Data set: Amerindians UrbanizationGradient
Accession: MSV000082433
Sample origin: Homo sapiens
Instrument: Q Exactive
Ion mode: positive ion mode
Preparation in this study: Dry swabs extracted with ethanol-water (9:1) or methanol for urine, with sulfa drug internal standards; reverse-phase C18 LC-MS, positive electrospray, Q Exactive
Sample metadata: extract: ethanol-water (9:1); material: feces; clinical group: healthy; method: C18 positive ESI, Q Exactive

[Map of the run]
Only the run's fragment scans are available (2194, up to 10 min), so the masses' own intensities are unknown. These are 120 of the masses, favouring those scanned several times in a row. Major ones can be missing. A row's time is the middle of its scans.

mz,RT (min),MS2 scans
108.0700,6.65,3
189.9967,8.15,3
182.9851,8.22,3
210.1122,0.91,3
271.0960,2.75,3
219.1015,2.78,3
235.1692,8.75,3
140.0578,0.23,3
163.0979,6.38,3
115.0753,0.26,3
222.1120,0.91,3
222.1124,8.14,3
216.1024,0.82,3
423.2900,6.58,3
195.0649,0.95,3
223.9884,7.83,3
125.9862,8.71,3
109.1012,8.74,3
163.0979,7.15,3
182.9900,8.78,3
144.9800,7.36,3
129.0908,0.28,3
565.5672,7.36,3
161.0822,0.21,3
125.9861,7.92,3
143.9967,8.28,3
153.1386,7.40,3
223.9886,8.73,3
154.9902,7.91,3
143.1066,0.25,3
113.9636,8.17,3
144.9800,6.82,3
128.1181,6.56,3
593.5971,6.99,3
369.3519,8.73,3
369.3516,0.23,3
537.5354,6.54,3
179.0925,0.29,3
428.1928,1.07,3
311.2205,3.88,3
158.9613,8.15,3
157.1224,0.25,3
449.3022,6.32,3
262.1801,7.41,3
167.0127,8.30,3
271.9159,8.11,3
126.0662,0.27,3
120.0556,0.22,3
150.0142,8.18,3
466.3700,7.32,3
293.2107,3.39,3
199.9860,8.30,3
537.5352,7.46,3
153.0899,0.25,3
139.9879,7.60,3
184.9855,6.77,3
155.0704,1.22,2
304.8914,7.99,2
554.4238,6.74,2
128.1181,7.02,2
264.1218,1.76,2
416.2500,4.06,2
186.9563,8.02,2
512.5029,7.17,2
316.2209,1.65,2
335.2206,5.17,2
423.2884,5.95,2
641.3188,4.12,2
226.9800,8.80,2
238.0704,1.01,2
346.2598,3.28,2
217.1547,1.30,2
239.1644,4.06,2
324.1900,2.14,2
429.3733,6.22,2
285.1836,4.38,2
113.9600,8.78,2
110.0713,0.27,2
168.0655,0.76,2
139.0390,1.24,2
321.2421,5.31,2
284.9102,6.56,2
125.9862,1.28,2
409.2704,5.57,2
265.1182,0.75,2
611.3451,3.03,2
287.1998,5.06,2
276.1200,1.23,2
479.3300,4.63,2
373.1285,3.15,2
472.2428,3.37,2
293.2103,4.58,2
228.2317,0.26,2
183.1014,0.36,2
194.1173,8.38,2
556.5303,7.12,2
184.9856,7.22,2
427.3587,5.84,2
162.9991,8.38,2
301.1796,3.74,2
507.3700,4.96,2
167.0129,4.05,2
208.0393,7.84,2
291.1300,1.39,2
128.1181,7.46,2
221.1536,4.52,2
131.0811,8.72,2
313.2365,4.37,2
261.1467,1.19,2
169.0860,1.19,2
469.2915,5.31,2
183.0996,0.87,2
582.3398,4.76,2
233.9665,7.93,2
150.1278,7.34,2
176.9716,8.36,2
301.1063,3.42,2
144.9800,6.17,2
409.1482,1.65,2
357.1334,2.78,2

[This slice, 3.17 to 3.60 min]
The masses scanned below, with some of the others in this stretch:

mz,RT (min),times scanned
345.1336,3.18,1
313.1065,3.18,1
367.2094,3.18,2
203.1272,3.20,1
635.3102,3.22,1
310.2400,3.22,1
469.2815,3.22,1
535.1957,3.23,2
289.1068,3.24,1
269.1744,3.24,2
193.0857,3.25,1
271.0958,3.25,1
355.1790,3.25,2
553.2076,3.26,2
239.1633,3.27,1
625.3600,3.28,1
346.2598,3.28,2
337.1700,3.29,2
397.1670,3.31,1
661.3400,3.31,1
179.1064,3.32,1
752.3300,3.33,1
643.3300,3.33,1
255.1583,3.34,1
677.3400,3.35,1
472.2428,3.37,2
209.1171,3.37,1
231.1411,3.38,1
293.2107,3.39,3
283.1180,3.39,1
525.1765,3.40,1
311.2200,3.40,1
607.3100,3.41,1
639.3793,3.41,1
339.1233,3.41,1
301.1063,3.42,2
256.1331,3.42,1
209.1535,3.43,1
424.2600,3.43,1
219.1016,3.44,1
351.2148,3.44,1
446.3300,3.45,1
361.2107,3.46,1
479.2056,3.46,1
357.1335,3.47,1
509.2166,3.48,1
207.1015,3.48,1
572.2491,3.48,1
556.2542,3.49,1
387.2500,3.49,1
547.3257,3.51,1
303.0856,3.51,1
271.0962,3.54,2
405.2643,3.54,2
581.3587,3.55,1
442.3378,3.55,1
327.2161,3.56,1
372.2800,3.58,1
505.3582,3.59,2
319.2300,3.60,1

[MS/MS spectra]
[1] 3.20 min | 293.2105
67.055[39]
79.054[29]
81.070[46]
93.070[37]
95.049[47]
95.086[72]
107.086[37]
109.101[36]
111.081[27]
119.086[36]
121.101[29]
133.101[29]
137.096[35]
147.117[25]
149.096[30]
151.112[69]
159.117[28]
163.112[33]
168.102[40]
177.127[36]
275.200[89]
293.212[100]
Ion formula C18H29O3+; adduct and structure open. Confidence 1.00.
Peak formulas, by exact mass:
  293.212 precursor
  275.200 C18H27O2+ (loss of H2O)
  177.127 C12H17O+ (loss of C6H12O2)
  163.112 C11H15O+ (loss of C7H14O2)
  159.117 C12H15+ (loss of C6H14O3)
  151.112 C10H15O+ (loss of C8H14O2)
  149.096 C10H13O+ (loss of C8H16O2)
  147.117 C11H15+ (loss of C7H14O3)
  137.096 C9H13O+ (loss of C9H16O2)
  133.101 C10H13+ (loss of C8H16O3)
  119.086 C9H11+ (loss of C9H18O3)
  111.081 C7H11O+ (loss of C11H18O2)
  109.101 C8H13+ (loss of C10H16O3)
  107.086 C8H11+ (loss of C10H18O3)
  95.086 C7H11+ (loss of C11H18O3)
  95.049 C6H7O+ (loss of C12H22O2)
  93.070 C7H9+
  81.070 C6H9+
  79.054 C6H7+
  67.055 C5H7+

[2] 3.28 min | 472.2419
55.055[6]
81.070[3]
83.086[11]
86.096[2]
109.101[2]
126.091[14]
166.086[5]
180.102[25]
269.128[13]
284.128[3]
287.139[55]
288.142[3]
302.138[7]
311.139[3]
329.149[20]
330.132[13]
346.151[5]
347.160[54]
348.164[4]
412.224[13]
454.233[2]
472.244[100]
Ion C25H34N3O6+, likely [M+H]+ of C25H33N3O6; structure open. Confidence 0.91.
Peak formulas, by exact mass:
  472.244 precursor
  454.233 C25H32N3O5+ (loss of H2O)
  412.224 C23H30N3O4+ (loss of C2H4O2)
  347.160 C18H23N2O5+ (loss of C7H11NO)
  330.132 C18H20NO5+ (loss of C7H14N2O)
  329.149 C18H21N2O4+ (loss of C7H13NO2)
  311.139 C18H19N2O3+ (loss of C7H15NO3)
  302.138 C17H20NO4+ (loss of C8H14N2O2)
  287.139 C16H19N2O3+ (loss of C9H15NO3)
  284.128 C17H18NO3+ (loss of C8H16N2O3)
  269.128 C16H17N2O2+
  180.102 C10H14NO2+
  166.086 C9H12NO2+
  126.091 C7H12NO+
  109.101 C8H13+
  86.096 C5H12N+
  83.086 C6H11+
  81.070 C6H9+
  55.055 C4H7+

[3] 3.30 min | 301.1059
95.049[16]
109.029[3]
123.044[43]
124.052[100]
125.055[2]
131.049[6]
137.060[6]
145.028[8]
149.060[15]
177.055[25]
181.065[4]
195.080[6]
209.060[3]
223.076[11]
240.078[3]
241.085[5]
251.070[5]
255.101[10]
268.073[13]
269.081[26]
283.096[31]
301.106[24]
Ion C17H17O5+, likely [M+H]+ of C17H16O5; structure open. Confidence 0.86.
Ranked candidates for C17H16O5 [M+H]+:
  COc1cc(C=C(C=O)Oc2ccccc2OC)ccc1O 42%
  2,3-bis(4-hydroxy-3-methoxyphenyl)prop-2-enal, COc1cc(C=C(C=O)c2ccc(O)c(OC)c2)ccc1O 3%
  something else 55%
Peak formulas, by exact mass:
  301.106 precursor
  283.096 C17H15O4+ (loss of H2O)
  269.081 C16H13O4+ (loss of CH4O)
  268.073 C16H12O4+•
  255.101 C16H15O3+ (loss of CH2O2)
  251.070 C16H11O3+
  241.085 C15H13O3+ (loss of C2H4O2)
  223.076 C15H11O2+ (loss of C2H6O3)
  195.080 C14H11O+ (loss of C3H6O4)
  177.055 C10H9O3+ (loss of C7H8O2)
  149.060 C9H9O2+ (loss of C8H8O3)
  145.028 C9H5O2+ (loss of C8H12O3)
  137.060 C8H9O2+ (loss of C9H8O3)
  131.049 C9H7O+ (loss of C8H10O4)
  124.052 C7H8O2+•
  123.044 C7H7O2+ (loss of C10H10O3)
  95.049 C6H7O+

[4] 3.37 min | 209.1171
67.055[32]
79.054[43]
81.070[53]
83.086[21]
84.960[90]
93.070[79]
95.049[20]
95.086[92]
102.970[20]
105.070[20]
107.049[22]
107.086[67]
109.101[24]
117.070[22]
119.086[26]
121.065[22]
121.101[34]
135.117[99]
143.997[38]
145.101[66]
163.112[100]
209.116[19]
Ion formula C12H17O3+; adduct and structure open. Confidence 1.00.
Peak formulas, by exact mass:
  209.116 precursor
  163.112 C11H15O+ (loss of CH2O2)
  145.101 C11H13+ (loss of CH2O2 + H2O)
  135.117 C10H15+ (loss of C2H2O3)
  121.065 C8H9O+ (loss of C4H8O2)
  119.086 C9H11+ (loss of C3H6O3)
  117.070 C9H9+ (loss of C3H8O3)
  109.101 C8H13+ (loss of C4H4O3)
  107.086 C8H11+ (loss of C4H6O3)
  107.049 C7H7O+ (loss of C5H10O2)
  105.070 C8H9+ (loss of C4H8O3)
  95.086 C7H11+ (loss of C5H6O3)
  95.049 C6H7O+ (loss of C6H10O2)
  93.070 C7H9+ (loss of C5H8O3)
  83.086 C6H11+ (loss of C6H6O3)
  81.070 C6H9+ (loss of C6H8O3)
  79.054 C6H7+ (loss of C6H10O3)
  67.055 C5H7+ (loss of C7H10O3)

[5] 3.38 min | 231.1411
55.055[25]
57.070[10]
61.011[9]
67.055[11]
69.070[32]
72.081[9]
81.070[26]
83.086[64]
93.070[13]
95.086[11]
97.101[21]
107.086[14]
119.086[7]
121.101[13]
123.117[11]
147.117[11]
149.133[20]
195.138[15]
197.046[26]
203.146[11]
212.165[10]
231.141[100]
Ion formula C12H23O2S+; adduct and structure open. Confidence 1.00.
Peak formulas, by exact mass:
  231.141 precursor
  203.146 C11H23OS+ (loss of CO)
  195.138 C12H19O2+
  149.133 C11H17+
  147.117 C11H15+
  123.117 C9H15+ (loss of C3H8O2S)
  119.086 C9H11+
  107.086 C8H11+
  97.101 C7H13+ (loss of C5H10O2S)
  95.086 C7H11+ (loss of C5H12O2S)
  93.070 C7H9+
  83.086 C6H11+ (loss of C6H12O2S)
  81.070 C6H9+ (loss of C6H14O2S)
  69.070 C5H9+ (loss of C7H14O2S)
  67.055 C5H7+ (loss of C7H16O2S)
  61.011 C2H5S+ (loss of C10H18O2)
  57.070 C4H9+ (loss of C8H14O2S)
  55.055 C4H7+ (loss of C8H16O2S)

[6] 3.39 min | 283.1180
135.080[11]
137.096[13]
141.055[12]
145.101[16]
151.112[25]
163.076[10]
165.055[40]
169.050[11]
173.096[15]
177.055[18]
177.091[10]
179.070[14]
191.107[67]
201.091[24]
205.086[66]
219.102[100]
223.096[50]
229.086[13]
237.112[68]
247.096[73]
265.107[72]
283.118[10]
Ion C14H19O6+, likely [M+H]+ of C14H18O6; structure open. Confidence 0.94.
Peak formulas, by exact mass:
  283.118 precursor
  265.107 C14H17O5+ (loss of H2O)
  247.096 C14H15O4+ (loss of 2 H2O)
  237.112 C13H17O4+ (loss of CH2O2)
  229.086 C14H13O3+ (loss of 3 H2O)
  223.096 C12H15O4+ (loss of C2H4O2)
  219.102 C13H15O3+ (loss of CH2O2 + H2O)
  205.086 C12H13O3+ (loss of C2H6O3)
  201.091 C13H13O2+
  191.107 C12H15O2+ (loss of C2H4O4)
  179.070 C10H11O3+ (loss of C4H8O3)
  177.091 C11H13O2+ (loss of C3H6O4)
  177.055 C10H9O3+ (loss of C4H10O3)
  173.096 C12H13O+ (loss of C2H6O5)
  169.050 C8H9O4+ (loss of C6H10O2)
  165.055 C9H9O3+ (loss of C5H10O3)
  163.076 C10H11O2+ (loss of C4H8O4)
  151.112 C10H15O+ (loss of C4H4O5)
  145.101 C11H13+ (loss of C3H6O6)
  141.055 C7H9O3+ (loss of C7H10O3)
  137.096 C9H13O+ (loss of C5H6O5)
  135.080 C9H11O+ (loss of C5H8O5)

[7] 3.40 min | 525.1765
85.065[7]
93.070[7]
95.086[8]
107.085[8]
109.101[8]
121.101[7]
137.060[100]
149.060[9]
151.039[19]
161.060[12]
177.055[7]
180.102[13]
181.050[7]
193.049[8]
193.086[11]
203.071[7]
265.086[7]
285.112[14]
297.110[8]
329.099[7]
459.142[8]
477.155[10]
Fragments with one fitting formula: 109.101 C8H13+, 107.085 C8H11+, 95.086 C7H11+, 93.070 C7H9+, 85.065 C5H9O+. No formula scored well. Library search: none.

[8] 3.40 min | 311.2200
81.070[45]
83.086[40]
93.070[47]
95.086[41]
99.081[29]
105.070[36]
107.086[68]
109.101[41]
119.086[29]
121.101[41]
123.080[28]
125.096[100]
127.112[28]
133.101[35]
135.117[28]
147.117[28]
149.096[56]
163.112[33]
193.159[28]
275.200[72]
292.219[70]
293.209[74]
Ion formula C18H31O4+; adduct and structure open. Confidence 1.00.
Peak formulas, by exact mass:
  275.200 C18H27O2+ (loss of 2 H2O)
  193.159 C13H21O+ (loss of C5H10O3)
  163.112 C11H15O+ (loss of C7H16O3)
  149.096 C10H13O+ (loss of C8H18O3)
  147.117 C11H15+ (loss of C7H16O4)
  135.117 C10H15+ (loss of C8H16O4)
  133.101 C10H13+ (loss of C8H18O4)
  127.112 C8H15O+ (loss of C10H16O3)
  125.096 C8H13O+ (loss of C10H18O3)
  123.080 C8H11O+ (loss of C10H20O3)
  119.086 C9H11+ (loss of C9H20O4)
  109.101 C8H13+
  107.086 C8H11+
  105.070 C8H9+
  99.081 C6H11O+
  95.086 C7H11+
  93.070 C7H9+
  83.086 C6H11+
  81.070 C6H9+

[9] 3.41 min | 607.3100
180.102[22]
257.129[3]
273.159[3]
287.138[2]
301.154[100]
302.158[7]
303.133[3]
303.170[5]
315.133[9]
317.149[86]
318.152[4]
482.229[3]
Tentative composition C33H43N4O7+. Confidence 0.76. Class: Tetrapyrroles and derivatives.
Peak formulas, by exact mass:
  317.149 C17H21N2O4+
  315.133 C17H19N2O4+
  303.170 C17H23N2O3+
  301.154 C17H21N2O3+
  180.102 C10H14NO2+

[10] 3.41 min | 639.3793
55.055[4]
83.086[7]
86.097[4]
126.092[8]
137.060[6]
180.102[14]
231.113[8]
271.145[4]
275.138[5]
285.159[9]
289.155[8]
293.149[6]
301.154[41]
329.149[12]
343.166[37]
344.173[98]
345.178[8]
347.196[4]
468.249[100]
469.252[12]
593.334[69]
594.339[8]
Tentative composition C35H51N4O7+. Confidence 0.77.
Peak formulas, by exact mass:
  593.334 C33H45N4O6+ (loss of C2H6O)
  468.249 C26H34N3O5+ (loss of C9H17NO2)
  344.173 C19H24N2O4+•
  343.166 C19H23N2O4+
  329.149 C18H21N2O4+
  301.154 C17H21N2O3+
  293.149 C15H21N2O4+
  289.155 C16H21N2O3+
  285.159 C17H21N2O2+
  275.138 C15H19N2O3+
  231.113 C13H15N2O2+
  180.102 C10H14NO2+
  137.060 C8H9O2+
  126.092 C7H12NO+
  86.097 C5H12N+
  83.086 C6H11+

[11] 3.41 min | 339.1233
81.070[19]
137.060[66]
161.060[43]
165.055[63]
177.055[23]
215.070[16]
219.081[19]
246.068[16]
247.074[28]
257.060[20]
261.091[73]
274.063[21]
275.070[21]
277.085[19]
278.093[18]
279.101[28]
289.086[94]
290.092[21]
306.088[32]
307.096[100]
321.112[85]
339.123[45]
Ion formula C20H19O5+; adduct and structure open. Confidence 1.00.
Peak formulas, by exact mass:
  339.123 precursor
  321.112 C20H17O4+ (loss of H2O)
  307.096 C19H15O4+ (loss of CH4O)
  306.088 C19H14O4+•
  289.086 C19H13O3+
  279.101 C18H15O3+ (loss of C2H4O2)
  278.093 C18H14O3+•
  277.085 C18H13O3+ (loss of C2H6O2)
  275.070 C18H11O3+
  274.063 C18H10O3+•
  261.091 C18H13O2+ (loss of C2H6O3)
  247.074 C17H11O2+ (loss of C3H8O3)
  246.068 C17H10O2+•
  219.081 C16H11O+ (loss of C4H8O4)
  215.070 C13H11O3+ (loss of C7H8O2)
  177.055 C10H9O3+ (loss of C10H10O2)
  165.055 C9H9O3+ (loss of C11H10O2)
  161.060 C10H9O2+ (loss of C10H10O3)
  137.060 C8H9O2+
  81.070 C6H9+

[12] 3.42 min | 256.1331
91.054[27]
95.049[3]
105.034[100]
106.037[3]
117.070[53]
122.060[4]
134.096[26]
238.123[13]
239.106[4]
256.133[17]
Putatively N-Benzoyl-L-phenylalaninol (C16H17NO2, [M+H]+): C(O)C(Cc1ccccc1)NC(=O)c1ccccc1.
Peak formulas, by exact mass:
  256.133 precursor
  239.106 C16H15O2+ (loss of NH3)
  238.123 C16H16NO+ (loss of H2O)
  134.096 C9H12N+ (loss of C7H6O2)
  122.060 C7H8NO+ (loss of C9H10O)
  117.070 C9H9+ (loss of C7H9NO2)
  105.034 C7H5O+ benzoyl
  95.049 C6H7O+ (loss of C10H11NO)
  91.054 C7H7+ benzyl/tropylium

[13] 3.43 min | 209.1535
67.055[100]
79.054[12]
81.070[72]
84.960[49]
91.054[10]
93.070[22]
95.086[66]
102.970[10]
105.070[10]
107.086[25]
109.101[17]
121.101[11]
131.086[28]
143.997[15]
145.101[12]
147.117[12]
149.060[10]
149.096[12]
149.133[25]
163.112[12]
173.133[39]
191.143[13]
Ion formula C13H21O2+; adduct and structure open. Confidence 1.00.
Peak formulas, by exact mass:
  191.143 C13H19O+ (loss of H2O)
  173.133 C13H17+ (loss of 2 H2O)
  163.112 C11H15O+ (loss of C2H6O)
  149.133 C11H17+ (loss of C2H4O2)
  149.096 C10H13O+ (loss of C3H8O)
  147.117 C11H15+ (loss of C2H6O2)
  145.101 C11H13+
  131.086 C10H11+
  109.101 C8H13+ (loss of C5H8O2)
  107.086 C8H11+ (loss of C5H10O2)
  105.070 C8H9+ (loss of C5H12O2)
  95.086 C7H11+ (loss of C6H10O2)
  93.070 C7H9+ (loss of C6H12O2)
  91.054 C7H7+ (loss of C6H14O2)
  81.070 C6H9+ (loss of C7H12O2)
  79.054 C6H7+ (loss of C7H14O2)
  67.055 C5H7+ (loss of C8H14O2)

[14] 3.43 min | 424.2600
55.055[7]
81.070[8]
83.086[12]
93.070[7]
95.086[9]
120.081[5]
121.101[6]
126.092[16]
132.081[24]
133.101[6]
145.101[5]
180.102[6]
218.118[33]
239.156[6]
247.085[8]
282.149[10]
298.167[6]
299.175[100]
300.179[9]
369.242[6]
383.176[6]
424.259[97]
Tentative composition C25H34N3O3+. Confidence 0.51.
Peak formulas, by exact mass:
  424.259 precursor
  369.242 C24H33O3+ (loss of CHN3)
  299.175 C18H23N2O2+ (loss of C7H11NO)
  282.149 C18H20NO2+ (loss of C7H14N2O)
  239.156 C16H19N2+ (loss of C9H15NO3)
  218.118 C13H16NO2+
  180.102 C10H14NO2+
  145.101 C11H13+
  133.101 C10H13+
  132.081 C9H10N+
  126.092 C7H12NO+
  120.081 C8H10N+
  95.086 C7H11+
  93.070 C7H9+
  83.086 C6H11+
  81.070 C6H9+
  55.055 C4H7+

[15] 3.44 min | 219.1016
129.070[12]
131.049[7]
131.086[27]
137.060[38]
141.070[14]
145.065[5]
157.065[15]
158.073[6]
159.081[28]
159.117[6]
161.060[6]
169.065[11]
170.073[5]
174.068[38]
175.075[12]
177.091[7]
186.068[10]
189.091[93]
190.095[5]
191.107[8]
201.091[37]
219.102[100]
Ion formula C13H15O3+; adduct and structure open. Confidence 1.00.
Peak formulas, by exact mass:
  219.102 precursor
  201.091 C13H13O2+ (loss of H2O)
  191.107 C12H15O2+ (loss of CO)
  189.091 C12H13O2+ (loss of CH2O)
  186.068 C12H10O2+•
  177.091 C11H13O2+ (loss of C2H2O)
  175.075 C11H11O2+ (loss of C2H4O)
  174.068 C11H10O2+•
  169.065 C12H9O+
  161.060 C10H9O2+ (loss of C3H6O)
  159.081 C11H11O+ (loss of C2H4O2)
  157.065 C11H9O+ (loss of C2H6O2)
  145.065 C10H9O+ (loss of C3H6O2)
  141.070 C11H9+ (loss of C2H6O3)
  137.060 C8H9O2+ (loss of C5H6O)
  131.086 C10H11+ (loss of C3H4O3)
  131.049 C9H7O+ (loss of C4H8O2)
  129.070 C10H9+ (loss of C3H6O3)

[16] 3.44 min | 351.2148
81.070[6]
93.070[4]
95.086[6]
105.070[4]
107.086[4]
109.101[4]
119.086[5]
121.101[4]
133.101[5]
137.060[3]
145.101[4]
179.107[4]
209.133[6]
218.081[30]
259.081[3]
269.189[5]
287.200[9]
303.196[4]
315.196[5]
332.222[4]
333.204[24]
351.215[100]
Tentative composition C20H31O5+. Confidence 0.80.
Peak formulas, by exact mass:
  351.215 precursor
  315.196 C20H27O3+ (loss of 2 H2O)
  303.196 C19H27O3+ (loss of CH4O2)
  287.200 C19H27O2+ (loss of CH2O2 + H2O)
  269.189 C19H25O+
  179.107 C11H15O2+ (loss of C9H16O3)
  145.101 C11H13+
  137.060 C8H9O2+
  133.101 C10H13+
  119.086 C9H11+
  109.101 C8H13+
  107.086 C8H11+
  105.070 C8H9+
  95.086 C7H11+
  93.070 C7H9+
  81.070 C6H9+

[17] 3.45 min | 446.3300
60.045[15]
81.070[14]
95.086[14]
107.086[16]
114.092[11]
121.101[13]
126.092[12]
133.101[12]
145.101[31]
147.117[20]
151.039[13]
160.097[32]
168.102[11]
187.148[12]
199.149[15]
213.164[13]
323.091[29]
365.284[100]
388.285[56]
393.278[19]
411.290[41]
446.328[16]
Fragments with one fitting formula: 147.117 C11H15+, 145.101 C11H13+, 133.101 C10H13+, 107.086 C8H11+, 95.086 C7H11+, 81.070 C6H9+, 60.045 C2H6NO+. No formula scored well. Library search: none.

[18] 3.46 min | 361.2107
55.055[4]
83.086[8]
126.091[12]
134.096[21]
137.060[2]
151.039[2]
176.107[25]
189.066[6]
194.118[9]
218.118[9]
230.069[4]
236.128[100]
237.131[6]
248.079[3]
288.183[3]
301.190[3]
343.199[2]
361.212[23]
Formula candidates: C20H29N2O4+ 0.54. Top candidate: [M+H]+ of C20H28N2O4. If C20H29N2O4+: assigned product ions: 236.128 C13H18NO3+, 218.118 C13H16NO2+, 194.118 C11H16NO2+, 189.066 C10H9N2O2+, 176.107 C11H14NO+, 134.096 C9H12N+, 126.091 C7H12NO+, 83.086 C6H11+, 55.055 C4H7+. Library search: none.

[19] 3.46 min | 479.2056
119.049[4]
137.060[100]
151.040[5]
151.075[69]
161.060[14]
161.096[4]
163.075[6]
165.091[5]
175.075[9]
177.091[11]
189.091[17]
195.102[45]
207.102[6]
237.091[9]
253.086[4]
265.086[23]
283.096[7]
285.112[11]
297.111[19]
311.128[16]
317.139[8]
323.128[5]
Tentative composition C28H31O7+. Confidence 0.81.
Peak formulas, by exact mass:
  323.128 C20H19O4+ (loss of C8H12O3)
  317.139 C18H21O5+ (loss of C10H10O2)
  311.128 C19H19O4+ (loss of C9H12O3)
  297.111 C18H17O4+ (loss of C10H14O3)
  285.112 C17H17O4+ (loss of C11H14O3)
  283.096 C17H15O4+ (loss of C11H16O3)
  265.086 C17H13O3+
  253.086 C16H13O3+
  237.091 C16H13O2+
  207.102 C12H15O3+
  195.102 C11H15O3+
  189.091 C12H13O2+
  177.091 C11H13O2+
  175.075 C11H11O2+
  165.091 C10H13O2+
  163.075 C10H11O2+
  161.096 C11H13O+
  161.060 C10H9O2+
  151.075 C9H11O2+
  151.040 C8H7O3+
  137.060 C8H9O2+
  119.049 C8H7O+

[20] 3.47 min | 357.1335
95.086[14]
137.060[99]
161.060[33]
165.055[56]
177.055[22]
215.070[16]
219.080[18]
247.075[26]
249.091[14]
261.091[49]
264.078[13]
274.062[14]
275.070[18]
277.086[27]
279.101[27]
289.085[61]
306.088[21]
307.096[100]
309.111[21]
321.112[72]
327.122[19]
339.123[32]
Ion formula C20H21O6+; adduct and structure open. Confidence 1.00.
Peak formulas, by exact mass:
  339.123 C20H19O5+ (loss of H2O)
  327.122 C19H19O5+ (loss of CH2O)
  321.112 C20H17O4+ (loss of 2 H2O)
  309.111 C19H17O4+ (loss of CH4O2)
  307.096 C19H15O4+
  306.088 C19H14O4+•
  289.085 C19H13O3+
  279.101 C18H15O3+ (loss of C2H6O3)
  277.086 C18H13O3+
  275.070 C18H11O3+
  274.062 C18H10O3+•
  264.078 C17H12O3+•
  261.091 C18H13O2+
  249.091 C17H13O2+ (loss of C3H8O4)
  247.075 C17H11O2+
  219.080 C16H11O+ (loss of C4H10O5)
  215.070 C13H11O3+ (loss of C7H10O3)
  177.055 C10H9O3+ (loss of C10H12O3)
  165.055 C9H9O3+ (loss of C11H12O3)
  161.060 C10H9O2+ (loss of C10H12O4)
  137.060 C8H9O2+
  95.086 C7H11+

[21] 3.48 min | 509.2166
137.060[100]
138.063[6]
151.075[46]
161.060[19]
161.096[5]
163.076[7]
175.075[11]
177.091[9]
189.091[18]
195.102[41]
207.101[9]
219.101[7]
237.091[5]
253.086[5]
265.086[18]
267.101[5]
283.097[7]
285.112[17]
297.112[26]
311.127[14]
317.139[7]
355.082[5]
Ion C29H33O8+, likely [M+H]+ of C29H32O8; structure open. Confidence 0.81.
Peak formulas, by exact mass:
  355.082 C19H15O7+ (loss of C10H18O)
  317.139 C18H21O5+ (loss of C11H12O3)
  311.127 C19H19O4+ (loss of C10H14O4)
  297.112 C18H17O4+
  285.112 C17H17O4+
  283.097 C17H15O4+
  267.101 C17H15O3+
  265.086 C17H13O3+
  253.086 C16H13O3+
  237.091 C16H13O2+
  219.101 C13H15O3+
  207.101 C12H15O3+
  195.102 C11H15O3+
  189.091 C12H13O2+
  177.091 C11H13O2+
  175.075 C11H11O2+
  163.076 C10H11O2+
  161.096 C11H13O+
  161.060 C10H9O2+
  151.075 C9H11O2+
  137.060 C8H9O2+

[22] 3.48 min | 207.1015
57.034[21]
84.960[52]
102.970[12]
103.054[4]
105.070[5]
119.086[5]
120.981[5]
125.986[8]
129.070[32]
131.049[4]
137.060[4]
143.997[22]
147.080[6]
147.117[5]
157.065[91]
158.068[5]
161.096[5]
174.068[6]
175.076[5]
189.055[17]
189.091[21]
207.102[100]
Ion formula C12H15O3+; adduct and structure open. Confidence 0.99.
Peak formulas, by exact mass:
  207.102 precursor
  189.091 C12H13O2+ (loss of H2O)
  175.076 C11H11O2+ (loss of CH4O)
  161.096 C11H13O+ (loss of CH2O2)
  157.065 C11H9O+
  147.080 C10H11O+ (loss of C2H4O2)
  137.060 C8H9O2+ (loss of C4H6O)
  131.049 C9H7O+ (loss of C3H8O2)
  129.070 C10H9+ (loss of C2H6O3)
  119.086 C9H11+ (loss of C3H4O3)
  105.070 C8H9+ (loss of C4H6O3)
  103.054 C8H7+ (loss of C4H8O3)
  57.034 C3H5O+ (loss of C9H10O2)

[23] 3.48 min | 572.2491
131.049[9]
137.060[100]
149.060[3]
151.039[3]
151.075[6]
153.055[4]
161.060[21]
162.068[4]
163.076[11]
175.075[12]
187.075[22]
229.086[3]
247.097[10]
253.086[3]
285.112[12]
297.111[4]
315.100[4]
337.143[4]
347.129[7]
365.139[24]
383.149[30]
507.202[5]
Ion C30H38NO10+, likely [M+NH4]+ of C30H34O10; structure open. Confidence 0.99.
Peak formulas, by exact mass:
  507.202 C29H31O8+
  383.149 C22H23O6+ (loss of C8H15NO4)
  365.139 C22H21O5+
  347.129 C22H19O4+
  285.112 C17H17O4+
  247.097 C14H15O4+
  187.075 C12H11O2+
  175.075 C11H11O2+
  163.076 C10H11O2+
  161.060 C10H9O2+
  153.055 C8H9O3+
  151.075 C9H11O2+
  137.060 C8H9O2+
  131.049 C9H7O+

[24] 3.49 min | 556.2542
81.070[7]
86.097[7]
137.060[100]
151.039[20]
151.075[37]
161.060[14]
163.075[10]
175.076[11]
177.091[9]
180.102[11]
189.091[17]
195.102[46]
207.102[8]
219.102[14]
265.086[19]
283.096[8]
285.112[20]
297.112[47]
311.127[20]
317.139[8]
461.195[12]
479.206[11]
Ion C30H38NO9+, likely [M+NH4]+ of C30H34O9; structure open. Confidence 0.95.
Ranked candidates for C30H34O9 [M+NH4]+:
  COc1cc(C2Oc3c(OC)cc(C4Oc5c(OC)cc(CCCO)cc5C4CO)cc3C2CO)ccc1O 29%
  something else 71%
Peak formulas, by exact mass:
  479.206 C28H31O7+ (loss of C2H7NO2)
  461.195 C28H29O6+
  317.139 C18H21O5+
  311.127 C19H19O4+
  297.112 C18H17O4+
  285.112 C17H17O4+
  283.096 C17H15O4+
  265.086 C17H13O3+
  219.102 C13H15O3+
  207.102 C12H15O3+
  195.102 C11H15O3+
  189.091 C12H13O2+
  180.102 C10H14NO2+
  177.091 C11H13O2+
  175.076 C11H11O2+
  163.075 C10H11O2+
  161.060 C10H9O2+
  151.075 C9H11O2+
  151.039 C8H7O3+
  137.060 C8H9O2+
  81.070 C6H9+

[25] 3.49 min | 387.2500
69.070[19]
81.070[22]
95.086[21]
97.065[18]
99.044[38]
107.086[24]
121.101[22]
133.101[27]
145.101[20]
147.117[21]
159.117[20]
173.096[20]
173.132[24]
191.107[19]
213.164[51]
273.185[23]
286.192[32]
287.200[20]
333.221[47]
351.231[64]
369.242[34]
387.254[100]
Ion formula C24H35O4+; adduct and structure open. Confidence 0.98. Class: Steroids and steroid derivatives.
Peak formulas, by exact mass:
  387.254 precursor
  369.242 C24H33O3+ (loss of H2O)
  351.231 C24H31O2+ (loss of 2 H2O)
  333.221 C24H29O+ (loss of 3 H2O)
  287.200 C19H27O2+ (loss of C5H8O2)
  286.192 C19H26O2+•
  273.185 C18H25O2+ (loss of C6H10O2)
  213.164 C16H21+ (loss of C8H14O4)
  191.107 C12H15O2+ (loss of C12H20O2)
  173.132 C13H17+
  173.096 C12H13O+
  159.117 C12H15+
  147.117 C11H15+
  145.101 C11H13+
  133.101 C10H13+
  107.086 C8H11+
  99.044 C5H7O2+
  97.065 C6H9O+
  95.086 C7H11+
  81.070 C6H9+
  69.070 C5H9+

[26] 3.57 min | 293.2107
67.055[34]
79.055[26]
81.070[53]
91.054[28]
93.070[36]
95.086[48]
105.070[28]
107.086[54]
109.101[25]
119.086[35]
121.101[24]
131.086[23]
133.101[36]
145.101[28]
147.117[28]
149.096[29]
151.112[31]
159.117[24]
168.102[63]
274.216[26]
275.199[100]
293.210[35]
Ion formula C18H29O3+; adduct and structure open. Confidence 1.00.
Peak formulas, by exact mass:
  293.210 precursor
  275.199 C18H27O2+ (loss of H2O)
  159.117 C12H15+ (loss of C6H14O3)
  151.112 C10H15O+ (loss of C8H14O2)
  149.096 C10H13O+ (loss of C8H16O2)
  147.117 C11H15+ (loss of C7H14O3)
  145.101 C11H13+ (loss of C7H16O3)
  133.101 C10H13+ (loss of C8H16O3)
  131.086 C10H11+ (loss of C8H18O3)
  119.086 C9H11+ (loss of C9H18O3)
  109.101 C8H13+ (loss of C10H16O3)
  107.086 C8H11+ (loss of C10H18O3)
  105.070 C8H9+ (loss of C10H20O3)
  95.086 C7H11+ (loss of C11H18O3)
  93.070 C7H9+
  91.054 C7H7+
  81.070 C6H9+
  79.055 C6H7+
  67.055 C5H7+

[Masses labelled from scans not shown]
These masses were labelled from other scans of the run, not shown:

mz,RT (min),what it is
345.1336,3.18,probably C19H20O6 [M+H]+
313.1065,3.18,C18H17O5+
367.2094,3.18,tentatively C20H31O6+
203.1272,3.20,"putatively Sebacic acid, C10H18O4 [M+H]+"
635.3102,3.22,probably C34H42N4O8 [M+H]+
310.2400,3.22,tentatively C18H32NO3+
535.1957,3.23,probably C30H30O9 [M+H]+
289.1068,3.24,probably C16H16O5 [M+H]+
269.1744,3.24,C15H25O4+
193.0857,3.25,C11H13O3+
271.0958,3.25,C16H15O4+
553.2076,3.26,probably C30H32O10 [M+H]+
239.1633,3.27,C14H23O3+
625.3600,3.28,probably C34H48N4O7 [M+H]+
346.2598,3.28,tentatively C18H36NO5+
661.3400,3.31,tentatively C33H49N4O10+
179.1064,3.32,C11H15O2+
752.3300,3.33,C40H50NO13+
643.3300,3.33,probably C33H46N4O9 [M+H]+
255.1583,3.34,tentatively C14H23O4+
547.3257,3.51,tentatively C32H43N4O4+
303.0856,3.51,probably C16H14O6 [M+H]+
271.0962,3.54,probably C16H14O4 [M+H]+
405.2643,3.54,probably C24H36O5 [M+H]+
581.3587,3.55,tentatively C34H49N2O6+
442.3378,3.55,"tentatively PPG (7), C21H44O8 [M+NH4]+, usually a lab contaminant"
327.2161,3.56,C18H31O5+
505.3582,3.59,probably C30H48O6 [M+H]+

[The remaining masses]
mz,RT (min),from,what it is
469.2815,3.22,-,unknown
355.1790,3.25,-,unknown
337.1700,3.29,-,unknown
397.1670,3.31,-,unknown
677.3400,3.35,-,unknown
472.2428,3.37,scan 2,probably C25H33N3O6 [M+H]+
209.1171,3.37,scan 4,C12H17O3+
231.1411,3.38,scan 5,C12H23O2S+
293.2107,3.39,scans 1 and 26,C18H29O3+
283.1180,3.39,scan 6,probably C14H18O6 [M+H]+
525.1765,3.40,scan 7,unknown
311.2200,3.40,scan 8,C18H31O4+
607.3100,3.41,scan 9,tentatively C33H43N4O7+
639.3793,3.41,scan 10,tentatively C35H51N4O7+
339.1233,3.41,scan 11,C20H19O5+
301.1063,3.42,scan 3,probably C17H16O5 [M+H]+
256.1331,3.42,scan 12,"putatively N-Benzoyl-L-phenylalaninol, C16H17NO2 [M+H]+"
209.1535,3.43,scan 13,C13H21O2+
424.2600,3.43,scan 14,tentatively C25H34N3O3+
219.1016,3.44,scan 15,C13H15O3+
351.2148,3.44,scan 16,tentatively C20H31O5+
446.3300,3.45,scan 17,unknown
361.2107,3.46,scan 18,unknown
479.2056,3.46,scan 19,tentatively C28H31O7+
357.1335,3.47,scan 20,C20H21O6+
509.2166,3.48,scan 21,probably C29H32O8 [M+H]+
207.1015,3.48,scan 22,C12H15O3+
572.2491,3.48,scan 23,probably C30H34O10 [M+NH4]+
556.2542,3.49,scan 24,probably C30H34O9 [M+NH4]+
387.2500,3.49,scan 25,C24H35O4+
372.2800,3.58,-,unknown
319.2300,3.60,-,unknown